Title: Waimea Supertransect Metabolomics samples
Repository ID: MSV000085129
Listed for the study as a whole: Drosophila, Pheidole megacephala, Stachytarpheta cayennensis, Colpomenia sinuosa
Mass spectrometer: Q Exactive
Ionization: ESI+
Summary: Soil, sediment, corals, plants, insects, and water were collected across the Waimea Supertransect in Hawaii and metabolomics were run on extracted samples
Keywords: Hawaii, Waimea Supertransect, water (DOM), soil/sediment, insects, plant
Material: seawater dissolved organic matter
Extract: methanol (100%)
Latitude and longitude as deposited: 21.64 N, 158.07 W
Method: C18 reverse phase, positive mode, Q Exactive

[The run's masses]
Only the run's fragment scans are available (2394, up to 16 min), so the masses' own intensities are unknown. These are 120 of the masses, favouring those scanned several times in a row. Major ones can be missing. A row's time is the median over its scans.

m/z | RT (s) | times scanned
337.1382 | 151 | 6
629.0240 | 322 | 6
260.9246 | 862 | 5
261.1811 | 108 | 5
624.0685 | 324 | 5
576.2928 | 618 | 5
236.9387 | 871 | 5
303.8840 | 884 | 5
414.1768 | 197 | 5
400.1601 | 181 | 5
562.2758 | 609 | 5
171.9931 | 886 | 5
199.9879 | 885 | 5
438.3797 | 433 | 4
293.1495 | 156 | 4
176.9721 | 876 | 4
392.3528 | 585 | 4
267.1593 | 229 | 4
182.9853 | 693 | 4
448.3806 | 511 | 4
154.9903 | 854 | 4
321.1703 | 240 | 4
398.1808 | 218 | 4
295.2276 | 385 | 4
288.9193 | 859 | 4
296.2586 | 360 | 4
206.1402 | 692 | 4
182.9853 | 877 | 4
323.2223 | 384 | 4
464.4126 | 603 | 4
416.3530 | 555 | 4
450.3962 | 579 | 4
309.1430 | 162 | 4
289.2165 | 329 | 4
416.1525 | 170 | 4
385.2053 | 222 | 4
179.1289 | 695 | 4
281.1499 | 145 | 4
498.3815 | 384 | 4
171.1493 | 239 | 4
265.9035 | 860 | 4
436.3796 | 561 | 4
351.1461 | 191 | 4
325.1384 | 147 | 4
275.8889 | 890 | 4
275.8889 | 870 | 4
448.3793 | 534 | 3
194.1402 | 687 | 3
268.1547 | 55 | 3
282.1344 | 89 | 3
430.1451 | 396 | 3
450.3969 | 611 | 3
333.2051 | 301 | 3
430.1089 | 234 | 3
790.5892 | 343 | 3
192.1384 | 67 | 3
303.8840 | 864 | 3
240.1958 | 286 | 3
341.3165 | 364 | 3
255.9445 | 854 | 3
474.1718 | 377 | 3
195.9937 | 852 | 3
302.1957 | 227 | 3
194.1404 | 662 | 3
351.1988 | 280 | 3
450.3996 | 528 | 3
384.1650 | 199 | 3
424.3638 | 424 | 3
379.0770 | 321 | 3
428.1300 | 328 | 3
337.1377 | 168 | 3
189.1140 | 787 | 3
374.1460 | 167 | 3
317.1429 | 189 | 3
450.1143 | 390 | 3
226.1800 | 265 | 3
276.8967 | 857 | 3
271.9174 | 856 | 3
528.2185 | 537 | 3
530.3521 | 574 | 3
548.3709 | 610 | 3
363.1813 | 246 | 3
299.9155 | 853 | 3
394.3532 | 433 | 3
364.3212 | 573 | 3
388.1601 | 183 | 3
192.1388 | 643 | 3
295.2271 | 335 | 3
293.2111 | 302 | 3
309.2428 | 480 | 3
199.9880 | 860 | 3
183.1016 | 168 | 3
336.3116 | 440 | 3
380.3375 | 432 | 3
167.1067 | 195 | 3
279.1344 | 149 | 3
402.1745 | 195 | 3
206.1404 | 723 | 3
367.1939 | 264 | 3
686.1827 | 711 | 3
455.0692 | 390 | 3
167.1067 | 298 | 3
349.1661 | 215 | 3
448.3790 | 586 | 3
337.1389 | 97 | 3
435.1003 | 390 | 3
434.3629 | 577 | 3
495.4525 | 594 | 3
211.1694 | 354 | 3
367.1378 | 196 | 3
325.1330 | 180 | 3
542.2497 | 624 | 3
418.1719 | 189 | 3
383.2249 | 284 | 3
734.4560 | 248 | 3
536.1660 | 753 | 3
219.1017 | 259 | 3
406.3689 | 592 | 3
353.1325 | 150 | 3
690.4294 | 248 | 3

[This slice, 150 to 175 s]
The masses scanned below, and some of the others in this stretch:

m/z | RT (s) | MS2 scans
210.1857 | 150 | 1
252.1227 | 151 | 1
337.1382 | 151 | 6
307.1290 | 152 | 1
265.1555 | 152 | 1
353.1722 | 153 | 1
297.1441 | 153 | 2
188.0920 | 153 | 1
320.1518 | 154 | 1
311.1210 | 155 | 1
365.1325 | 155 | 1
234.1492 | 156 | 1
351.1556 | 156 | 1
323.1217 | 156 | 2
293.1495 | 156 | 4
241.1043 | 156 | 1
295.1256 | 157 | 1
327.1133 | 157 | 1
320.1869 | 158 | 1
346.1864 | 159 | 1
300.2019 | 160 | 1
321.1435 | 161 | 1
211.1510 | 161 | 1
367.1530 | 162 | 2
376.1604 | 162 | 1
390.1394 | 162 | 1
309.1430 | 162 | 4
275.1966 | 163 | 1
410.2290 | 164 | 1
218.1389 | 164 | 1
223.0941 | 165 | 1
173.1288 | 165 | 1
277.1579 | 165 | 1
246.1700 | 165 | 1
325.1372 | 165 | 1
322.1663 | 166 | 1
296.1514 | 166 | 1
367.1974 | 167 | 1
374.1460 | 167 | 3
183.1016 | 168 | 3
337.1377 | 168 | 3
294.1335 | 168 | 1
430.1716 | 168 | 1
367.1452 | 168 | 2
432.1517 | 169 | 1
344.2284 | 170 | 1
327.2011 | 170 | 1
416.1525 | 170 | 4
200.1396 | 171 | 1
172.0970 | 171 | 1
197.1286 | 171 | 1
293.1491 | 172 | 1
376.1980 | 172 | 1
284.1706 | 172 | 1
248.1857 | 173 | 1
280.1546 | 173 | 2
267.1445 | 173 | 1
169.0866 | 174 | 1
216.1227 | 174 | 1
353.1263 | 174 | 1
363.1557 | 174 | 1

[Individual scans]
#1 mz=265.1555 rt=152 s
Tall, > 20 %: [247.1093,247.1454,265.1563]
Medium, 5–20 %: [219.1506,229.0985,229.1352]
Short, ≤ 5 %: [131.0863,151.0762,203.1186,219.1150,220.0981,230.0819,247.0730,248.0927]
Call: Ion formula C14H21N2O3+; adduct and structure open. Confidence 0.99.
Assigned peaks: 219.1506 C13H19N2O+; 229.1352 C14H17N2O+; 247.1454 C14H19N2O2+; 265.1563 C14H21N2O3+ precursor

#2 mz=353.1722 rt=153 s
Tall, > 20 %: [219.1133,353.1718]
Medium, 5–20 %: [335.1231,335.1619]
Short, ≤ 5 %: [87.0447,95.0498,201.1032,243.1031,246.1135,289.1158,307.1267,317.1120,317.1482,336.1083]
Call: Probably not a sample metabolite as such: calcium adduct ion, CaC14H30N2O4Na+. Confidence 0.59.

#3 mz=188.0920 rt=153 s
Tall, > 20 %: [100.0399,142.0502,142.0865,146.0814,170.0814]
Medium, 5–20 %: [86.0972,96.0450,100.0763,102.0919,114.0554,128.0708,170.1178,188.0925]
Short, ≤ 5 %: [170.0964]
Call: Ion C8H14NO4+, likely [M+H]+ of C8H13NO4; structure open. Confidence 0.92.
Assigned peaks: 86.0972 C5H12N+; 96.0450 C5H6NO+; 100.0399 C4H6NO2+; 100.0763 C5H10NO+; 102.0919 C5H12NO+; 114.0554 C5H8NO2+; 128.0708 C6H10NO2+; 142.0502 C6H8NO3+; 142.0865 C7H12NO2+; 146.0814 C6H12NO3+; 170.0814 C8H12NO3+; 188.0925 C8H14NO4+ precursor

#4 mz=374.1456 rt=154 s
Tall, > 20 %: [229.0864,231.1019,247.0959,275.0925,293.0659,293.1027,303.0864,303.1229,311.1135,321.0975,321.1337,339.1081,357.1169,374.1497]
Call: Ion C16H24NO9+, likely [M+NH4]+ of C16H20O9; structure open. Confidence 0.97.
Assigned peaks: 229.0864 C14H13O3+; 231.1019 C14H15O3+; 275.0925 C15H15O5+; 293.0659 C14H13O7+; 293.1027 C15H17O6+; 303.0864 C16H15O6+; 311.1135 C15H19O7+; 321.0975 C16H17O7+; 339.1081 C16H19O8+; 374.1497 C16H24NO9+ precursor

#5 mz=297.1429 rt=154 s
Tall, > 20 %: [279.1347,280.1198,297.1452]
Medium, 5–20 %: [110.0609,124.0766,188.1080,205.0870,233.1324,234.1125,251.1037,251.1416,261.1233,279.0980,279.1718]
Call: Probably not a sample metabolite as such: calcium adduct ion, CaC9H27N3O3S+. Confidence 0.61.

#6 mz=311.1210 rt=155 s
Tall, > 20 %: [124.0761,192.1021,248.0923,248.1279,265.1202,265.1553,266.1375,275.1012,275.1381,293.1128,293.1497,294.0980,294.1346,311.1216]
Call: Precursor loses 2 H2O to 275.1012. Small ions: 124.0761 C7H10NO+.

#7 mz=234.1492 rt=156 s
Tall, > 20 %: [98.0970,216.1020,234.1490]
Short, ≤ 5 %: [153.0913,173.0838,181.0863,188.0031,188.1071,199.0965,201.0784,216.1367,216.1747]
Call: Ion formula probably C14H20NO2+. Confidence 0.82.
Assigned peaks: 98.0970 C6H12N+; 234.1490 C14H20NO2+ precursor

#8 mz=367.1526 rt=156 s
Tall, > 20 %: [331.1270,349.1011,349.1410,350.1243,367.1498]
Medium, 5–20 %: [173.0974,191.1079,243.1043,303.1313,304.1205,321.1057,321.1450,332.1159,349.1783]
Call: Precursor loses H2O + NH3 to 332.1159.

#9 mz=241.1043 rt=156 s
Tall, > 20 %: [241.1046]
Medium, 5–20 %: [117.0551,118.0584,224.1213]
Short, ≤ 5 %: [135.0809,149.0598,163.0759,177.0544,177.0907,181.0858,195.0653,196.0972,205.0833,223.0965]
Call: Precursor loses 2 H2O to 205.0833. Small ions: 117.0551 C5H9O3+.

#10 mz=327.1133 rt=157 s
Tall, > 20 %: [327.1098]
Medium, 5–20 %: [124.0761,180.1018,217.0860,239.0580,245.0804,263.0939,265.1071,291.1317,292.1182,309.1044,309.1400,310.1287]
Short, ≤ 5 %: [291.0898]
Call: Precursor loses H2O to 309.1044. Small ions: 124.0761 C7H10NO+.

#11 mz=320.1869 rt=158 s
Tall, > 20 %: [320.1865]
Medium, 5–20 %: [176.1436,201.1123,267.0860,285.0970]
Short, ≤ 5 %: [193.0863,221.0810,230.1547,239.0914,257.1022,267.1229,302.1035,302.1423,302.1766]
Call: Precursor loses H2O to 302.1766.

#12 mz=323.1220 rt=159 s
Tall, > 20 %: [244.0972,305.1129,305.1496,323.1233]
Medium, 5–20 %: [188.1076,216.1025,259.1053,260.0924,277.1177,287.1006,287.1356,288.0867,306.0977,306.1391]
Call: Ion formula probably C15H19N2O6+. Confidence 0.79.
Assigned peaks: 188.1076 C12H14NO+; 216.1025 C13H14NO2+; 244.0972 C14H14NO3+; 259.1053 C11H17NO6+•; 260.0924 C14H14NO4+; 288.0867 C15H14NO5+; 306.0977 C15H16NO6+; 323.1233 C15H19N2O6+ precursor

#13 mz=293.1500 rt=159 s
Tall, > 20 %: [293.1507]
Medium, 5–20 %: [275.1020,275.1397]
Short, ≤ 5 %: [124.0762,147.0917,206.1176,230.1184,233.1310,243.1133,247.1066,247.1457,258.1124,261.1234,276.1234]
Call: Ion C15H21N2O4+, likely [M+H]+ of C15H20N2O4; structure open. A better scan would help confirm this. Confidence 0.81.
Assigned peaks: 124.0762 C7H10NO+; 147.0917 C9H11N2+; 206.1176 C12H16NO2+; 230.1184 C14H16NO2+; 243.1133 C14H15N2O2+; 247.1457 C14H19N2O2+; 261.1234 C14H17N2O3+; 275.1397 C15H19N2O3+; 276.1234 C15H18NO4+; 293.1507 C15H21N2O4+ precursor

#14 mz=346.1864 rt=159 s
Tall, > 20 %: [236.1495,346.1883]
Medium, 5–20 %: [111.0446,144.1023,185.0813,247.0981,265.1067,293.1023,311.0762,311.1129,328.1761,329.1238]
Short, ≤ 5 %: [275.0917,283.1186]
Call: Ion C16H28NO7+, likely [M+H]+ of C16H27NO7; structure open. Confidence 0.78.
Assigned peaks: 111.0446 C6H7O2+; 144.1023 C7H14NO2+; 185.0813 C9H13O4+; 236.1495 C10H22NO5+; 247.0981 C14H15O4+; 283.1186 C14H19O6+; 328.1761 C16H26NO6+; 346.1883 C16H28NO7+ precursor

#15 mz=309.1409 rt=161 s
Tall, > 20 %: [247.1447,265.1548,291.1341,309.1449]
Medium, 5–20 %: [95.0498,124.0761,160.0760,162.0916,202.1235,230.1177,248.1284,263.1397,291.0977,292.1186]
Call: Probably not a sample metabolite as such: calcium adduct ion, CaC10H27N3O3S+. Confidence 0.53.

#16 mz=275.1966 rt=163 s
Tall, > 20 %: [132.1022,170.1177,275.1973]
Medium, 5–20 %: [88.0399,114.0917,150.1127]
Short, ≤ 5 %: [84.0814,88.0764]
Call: [M+H]+ of C13H26N2O4; best candidate, uncertain: 2-[bis(2-hydroxyethyl)amino]ethyl N-cyclohexylcarbamate, O=C(NC1CCCCC1)OCCN(CCO)CCO. Confidence 0.68.
Candidates for C13H26N2O4 [M+H]+, with the chance of each: 2-[bis(2-hydroxyethyl)amino]ethyl N-cyclohexylcarbamate, O=C(NC1CCCCC1)OCCN(CCO)CCO (68%); other (32%)
Assigned peaks: 88.0399 C3H6NO2+; 88.0764 C4H10NO+; 114.0917 C6H12NO+; 132.1022 C6H14NO2+; 150.1127 C6H16NO3+; 170.1177 C9H16NO2+; 275.1973 C13H27N2O4+ precursor

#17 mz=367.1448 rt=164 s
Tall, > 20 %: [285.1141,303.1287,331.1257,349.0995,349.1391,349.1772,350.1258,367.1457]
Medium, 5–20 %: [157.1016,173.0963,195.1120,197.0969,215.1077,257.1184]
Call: Ion formula probably C21H20FN2O3+. A better scan would help confirm this. Confidence 0.59.
Assigned peaks: 157.1016 C12H13+; 173.0963 C12H13O+; 197.0969 C14H13O+; 215.1077 C14H15O2+; 257.1184 C16H17O3+; 303.1287 C17H18FNO3+•; 331.1257 C21H16FN2O+; 367.1457 C21H20FN2O3+ precursor

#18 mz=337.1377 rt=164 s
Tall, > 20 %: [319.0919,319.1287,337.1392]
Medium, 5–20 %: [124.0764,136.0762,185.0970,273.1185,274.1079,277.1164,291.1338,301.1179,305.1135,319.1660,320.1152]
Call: Ion formula probably C16H21N2O6+. Confidence 0.85.
Assigned peaks: 124.0764 C7H10NO+; 136.0762 C8H10NO+; 185.0970 C13H13O+; 274.1079 C15H16NO4+; 305.1135 C15H17N2O5+; 320.1152 C16H18NO6+; 337.1392 C16H21N2O6+ precursor

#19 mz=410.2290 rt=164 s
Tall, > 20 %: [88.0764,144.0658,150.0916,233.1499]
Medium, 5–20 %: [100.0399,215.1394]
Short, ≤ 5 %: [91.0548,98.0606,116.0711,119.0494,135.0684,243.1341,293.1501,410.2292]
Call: Ion formula probably C20H32N3O6+. Another ion of the same compound would help confirm this. Confidence 0.50.
Assigned peaks: 88.0764 C4H10NO+; 98.0606 C5H8NO+; 100.0399 C4H6NO2+; 144.0658 C6H10NO3+; 150.0916 C9H12NO+; 215.1394 C10H19N2O3+; 233.1499 C10H21N2O4+; 410.2292 C20H32N3O6+ precursor

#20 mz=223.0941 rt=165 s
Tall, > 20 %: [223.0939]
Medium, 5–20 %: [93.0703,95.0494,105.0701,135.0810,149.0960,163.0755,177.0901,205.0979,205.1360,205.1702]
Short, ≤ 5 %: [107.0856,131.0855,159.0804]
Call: Ion formula probably C10H16NaO4+. Confidence 0.87.
Assigned peaks: 93.0703 C7H9+; 95.0494 C6H7O+; 105.0701 C8H9+; 107.0856 C8H11+; 131.0855 C10H11+; 135.0810 C9H11O+; 149.0960 C10H13O+; 163.0755 C10H11O2+; 177.0901 C9H14NaO2+; 223.0939 C10H16NaO4+ precursor

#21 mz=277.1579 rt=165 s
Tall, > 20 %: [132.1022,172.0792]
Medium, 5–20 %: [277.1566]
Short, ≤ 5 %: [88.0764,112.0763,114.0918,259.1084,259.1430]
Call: Candidate ion formulas, none certain: C12H25N2O3S+, score 0.76. If right, neutral C12H24N2O3S, [M+H]+. Under C12H25N2O3S+: assigned ions: 172.0792 C8H14NOS+, 132.1022 C6H14NO2+, 112.0763 C6H10NO+.

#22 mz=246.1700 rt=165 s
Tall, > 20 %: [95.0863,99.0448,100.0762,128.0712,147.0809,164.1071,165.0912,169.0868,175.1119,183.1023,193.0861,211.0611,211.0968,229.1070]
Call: Ion formula probably C12H24NO4+. Confidence 0.83.
Assigned peaks: 95.0863 C7H11+; 99.0448 C5H7O2+; 100.0762 C5H10NO+; 128.0712 C6H10NO2+; 147.0809 C10H11O+; 164.1071 C10H14NO+; 165.0912 C10H13O2+; 169.0868 C9H13O3+; 175.1119 C12H15O+; 183.1023 C10H15O3+

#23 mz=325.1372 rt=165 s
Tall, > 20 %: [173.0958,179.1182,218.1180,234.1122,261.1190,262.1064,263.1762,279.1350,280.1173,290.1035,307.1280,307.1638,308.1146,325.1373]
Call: Precursor loses H2O to 307.1280, CH3NO to 280.1173.

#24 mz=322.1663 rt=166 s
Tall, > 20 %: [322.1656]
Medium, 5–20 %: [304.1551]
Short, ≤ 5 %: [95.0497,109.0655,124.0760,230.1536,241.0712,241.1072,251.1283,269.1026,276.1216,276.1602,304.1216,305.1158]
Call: Ion formula probably C17H24NO5+. Confidence 0.78.
Assigned peaks: 95.0497 C6H7O+; 109.0655 C7H9O+; 124.0760 C7H10NO+; 241.1072 C12H17O5+; 251.1283 C14H19O4+; 276.1602 C16H22NO3+; 304.1551 C17H22NO4+; 322.1656 C17H24NO5+ precursor

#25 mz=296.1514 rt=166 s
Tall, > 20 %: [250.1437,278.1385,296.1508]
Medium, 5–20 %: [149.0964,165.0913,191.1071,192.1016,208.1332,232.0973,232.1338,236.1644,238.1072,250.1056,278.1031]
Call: Not annotated.

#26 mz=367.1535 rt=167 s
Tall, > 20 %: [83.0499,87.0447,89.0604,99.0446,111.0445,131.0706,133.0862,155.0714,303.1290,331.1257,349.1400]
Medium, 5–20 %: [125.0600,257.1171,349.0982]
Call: Candidate ion formulas, none certain: C22H23O5+, score 0.82. Under C22H23O5+: assigned product ions: 155.0714 C8H11O3+, 131.0706 C6H11O3+, 125.0600 C7H9O2+, 111.0445 C6H7O2+, 99.0446 C5H7O2+, 87.0447 C4H7O2+, 83.0499 C5H7O+.

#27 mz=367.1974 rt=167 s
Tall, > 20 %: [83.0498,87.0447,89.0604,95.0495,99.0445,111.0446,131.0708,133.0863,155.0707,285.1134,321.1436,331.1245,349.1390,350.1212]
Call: Small ions: 155.0707 C8H11O3+, 133.0863 C6H13O3+, 131.0708 C6H11O3+, 111.0446 C6H7O2+, 99.0445 C5H7O2+, 95.0495 C6H7O+, 89.0604 C4H9O2+, 87.0447 C4H7O2+, 83.0498 C5H7O+.

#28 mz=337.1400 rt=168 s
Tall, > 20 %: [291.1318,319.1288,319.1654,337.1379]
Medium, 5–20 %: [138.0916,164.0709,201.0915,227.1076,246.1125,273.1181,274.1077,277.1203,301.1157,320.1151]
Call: Precursor loses NH3 to 320.1151, C2H4O2 to 277.1203.

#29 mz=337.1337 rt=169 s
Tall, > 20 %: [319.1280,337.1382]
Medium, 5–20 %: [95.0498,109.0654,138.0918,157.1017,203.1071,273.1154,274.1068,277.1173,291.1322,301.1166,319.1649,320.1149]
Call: Small ions: 157.1017 C12H13+, 138.0918 C8H12NO+, 109.0654 C7H9O+, 95.0498 C6H7O+.

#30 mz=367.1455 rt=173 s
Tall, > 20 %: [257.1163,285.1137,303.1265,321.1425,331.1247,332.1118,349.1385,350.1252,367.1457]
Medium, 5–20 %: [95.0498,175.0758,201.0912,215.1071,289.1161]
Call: Ion formula probably C21H20FN2O3+. A better scan would help confirm this. Confidence 0.72.
Assigned peaks: 175.0758 C11H11O2+; 201.0912 C13H13O2+; 215.1071 C14H15O2+; 321.1425 C20H18FN2O+; 331.1247 C21H16FN2O+; 367.1457 C21H20FN2O3+ precursor

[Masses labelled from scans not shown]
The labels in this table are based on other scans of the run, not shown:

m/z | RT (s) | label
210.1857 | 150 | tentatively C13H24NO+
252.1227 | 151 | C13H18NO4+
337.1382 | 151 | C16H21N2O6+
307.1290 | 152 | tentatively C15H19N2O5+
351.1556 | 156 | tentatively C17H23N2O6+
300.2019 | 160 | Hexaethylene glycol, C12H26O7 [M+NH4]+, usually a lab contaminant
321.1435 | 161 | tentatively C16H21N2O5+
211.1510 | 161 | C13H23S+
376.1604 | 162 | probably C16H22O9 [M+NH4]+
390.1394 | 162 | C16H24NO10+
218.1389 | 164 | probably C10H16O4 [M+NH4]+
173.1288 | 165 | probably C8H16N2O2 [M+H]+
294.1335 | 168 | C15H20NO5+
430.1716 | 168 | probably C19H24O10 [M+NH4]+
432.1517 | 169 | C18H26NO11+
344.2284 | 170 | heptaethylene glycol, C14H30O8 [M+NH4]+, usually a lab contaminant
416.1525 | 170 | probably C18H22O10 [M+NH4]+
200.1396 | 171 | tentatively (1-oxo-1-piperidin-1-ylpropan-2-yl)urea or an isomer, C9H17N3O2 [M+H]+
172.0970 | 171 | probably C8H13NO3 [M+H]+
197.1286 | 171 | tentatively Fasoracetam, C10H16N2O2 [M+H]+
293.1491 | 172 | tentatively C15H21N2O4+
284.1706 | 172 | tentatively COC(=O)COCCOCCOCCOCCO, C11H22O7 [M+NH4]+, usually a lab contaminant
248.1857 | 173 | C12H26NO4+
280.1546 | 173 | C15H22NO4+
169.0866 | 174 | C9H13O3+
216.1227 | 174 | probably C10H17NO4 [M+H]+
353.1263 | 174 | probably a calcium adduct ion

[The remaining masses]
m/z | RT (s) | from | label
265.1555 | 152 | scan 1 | C14H21N2O3+
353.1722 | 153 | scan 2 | probably a calcium adduct ion
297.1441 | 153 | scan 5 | probably a calcium adduct ion
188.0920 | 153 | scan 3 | probably C8H13NO4 [M+H]+
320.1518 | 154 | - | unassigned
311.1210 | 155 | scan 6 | unassigned
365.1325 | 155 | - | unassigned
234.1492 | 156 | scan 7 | tentatively C14H20NO2+
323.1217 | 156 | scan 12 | tentatively C15H19N2O6+
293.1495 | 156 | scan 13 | probably C15H20N2O4 [M+H]+
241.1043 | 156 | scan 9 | unassigned
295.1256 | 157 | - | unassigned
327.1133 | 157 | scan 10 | unassigned
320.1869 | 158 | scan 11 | unassigned
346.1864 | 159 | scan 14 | probably C16H27NO7 [M+H]+
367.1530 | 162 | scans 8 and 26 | unassigned
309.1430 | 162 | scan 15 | probably a calcium adduct ion
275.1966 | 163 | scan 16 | tentatively 2-[bis(2-hydroxyethyl)amino]ethyl N-cyclohexylcarbamate, C13H26N2O4 [M+H]+, usually a lab contaminant
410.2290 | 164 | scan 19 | tentatively C20H32N3O6+
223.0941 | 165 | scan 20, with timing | probably [M+Na]+ of the molecule that gives 218.1389 (C10H16O4)
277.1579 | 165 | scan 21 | unassigned
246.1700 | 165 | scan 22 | tentatively C12H24NO4+
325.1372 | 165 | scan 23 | unassigned
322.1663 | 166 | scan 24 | tentatively C17H24NO5+
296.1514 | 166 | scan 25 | unassigned
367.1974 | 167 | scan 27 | unassigned
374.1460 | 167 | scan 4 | probably C16H20O9 [M+NH4]+
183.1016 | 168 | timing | probably [M+H-H2O]+ of the molecule that gives 218.1389 (C10H16O4)
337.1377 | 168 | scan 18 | tentatively C16H21N2O6+
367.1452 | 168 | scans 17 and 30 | tentatively C21H20FN2O3+
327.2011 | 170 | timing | probably [M+H]+ of the molecule that gives 344.2284 (heptaethylene glycol), usually a lab contaminant
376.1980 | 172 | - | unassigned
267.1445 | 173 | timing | probably [M+H]+ of the molecule that gives 284.1706 (tentatively COC(=O)COCCOCCOCCOCCO), usually a lab contaminant
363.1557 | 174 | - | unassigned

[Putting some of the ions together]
- At 164 s, 3 masses probably come from one molecule, C10H16O4: 218.1389 [M+NH4]+, 223.0941 [M+Na]+ and 183.1016 [M+H-H2O]+.
- At 170 s, 2 masses probably come from one molecule, heptaethylene glycol (C14H30O8), usually a lab contaminant: 344.2284 [M+NH4]+ and 327.2011 [M+H]+.
- At 172 s, 2 masses probably come from one molecule, tentatively COC(=O)COCCOCCOCCOCCO (C11H22O7), usually a lab contaminant: 284.1706 [M+NH4]+ and 267.1445 [M+H]+.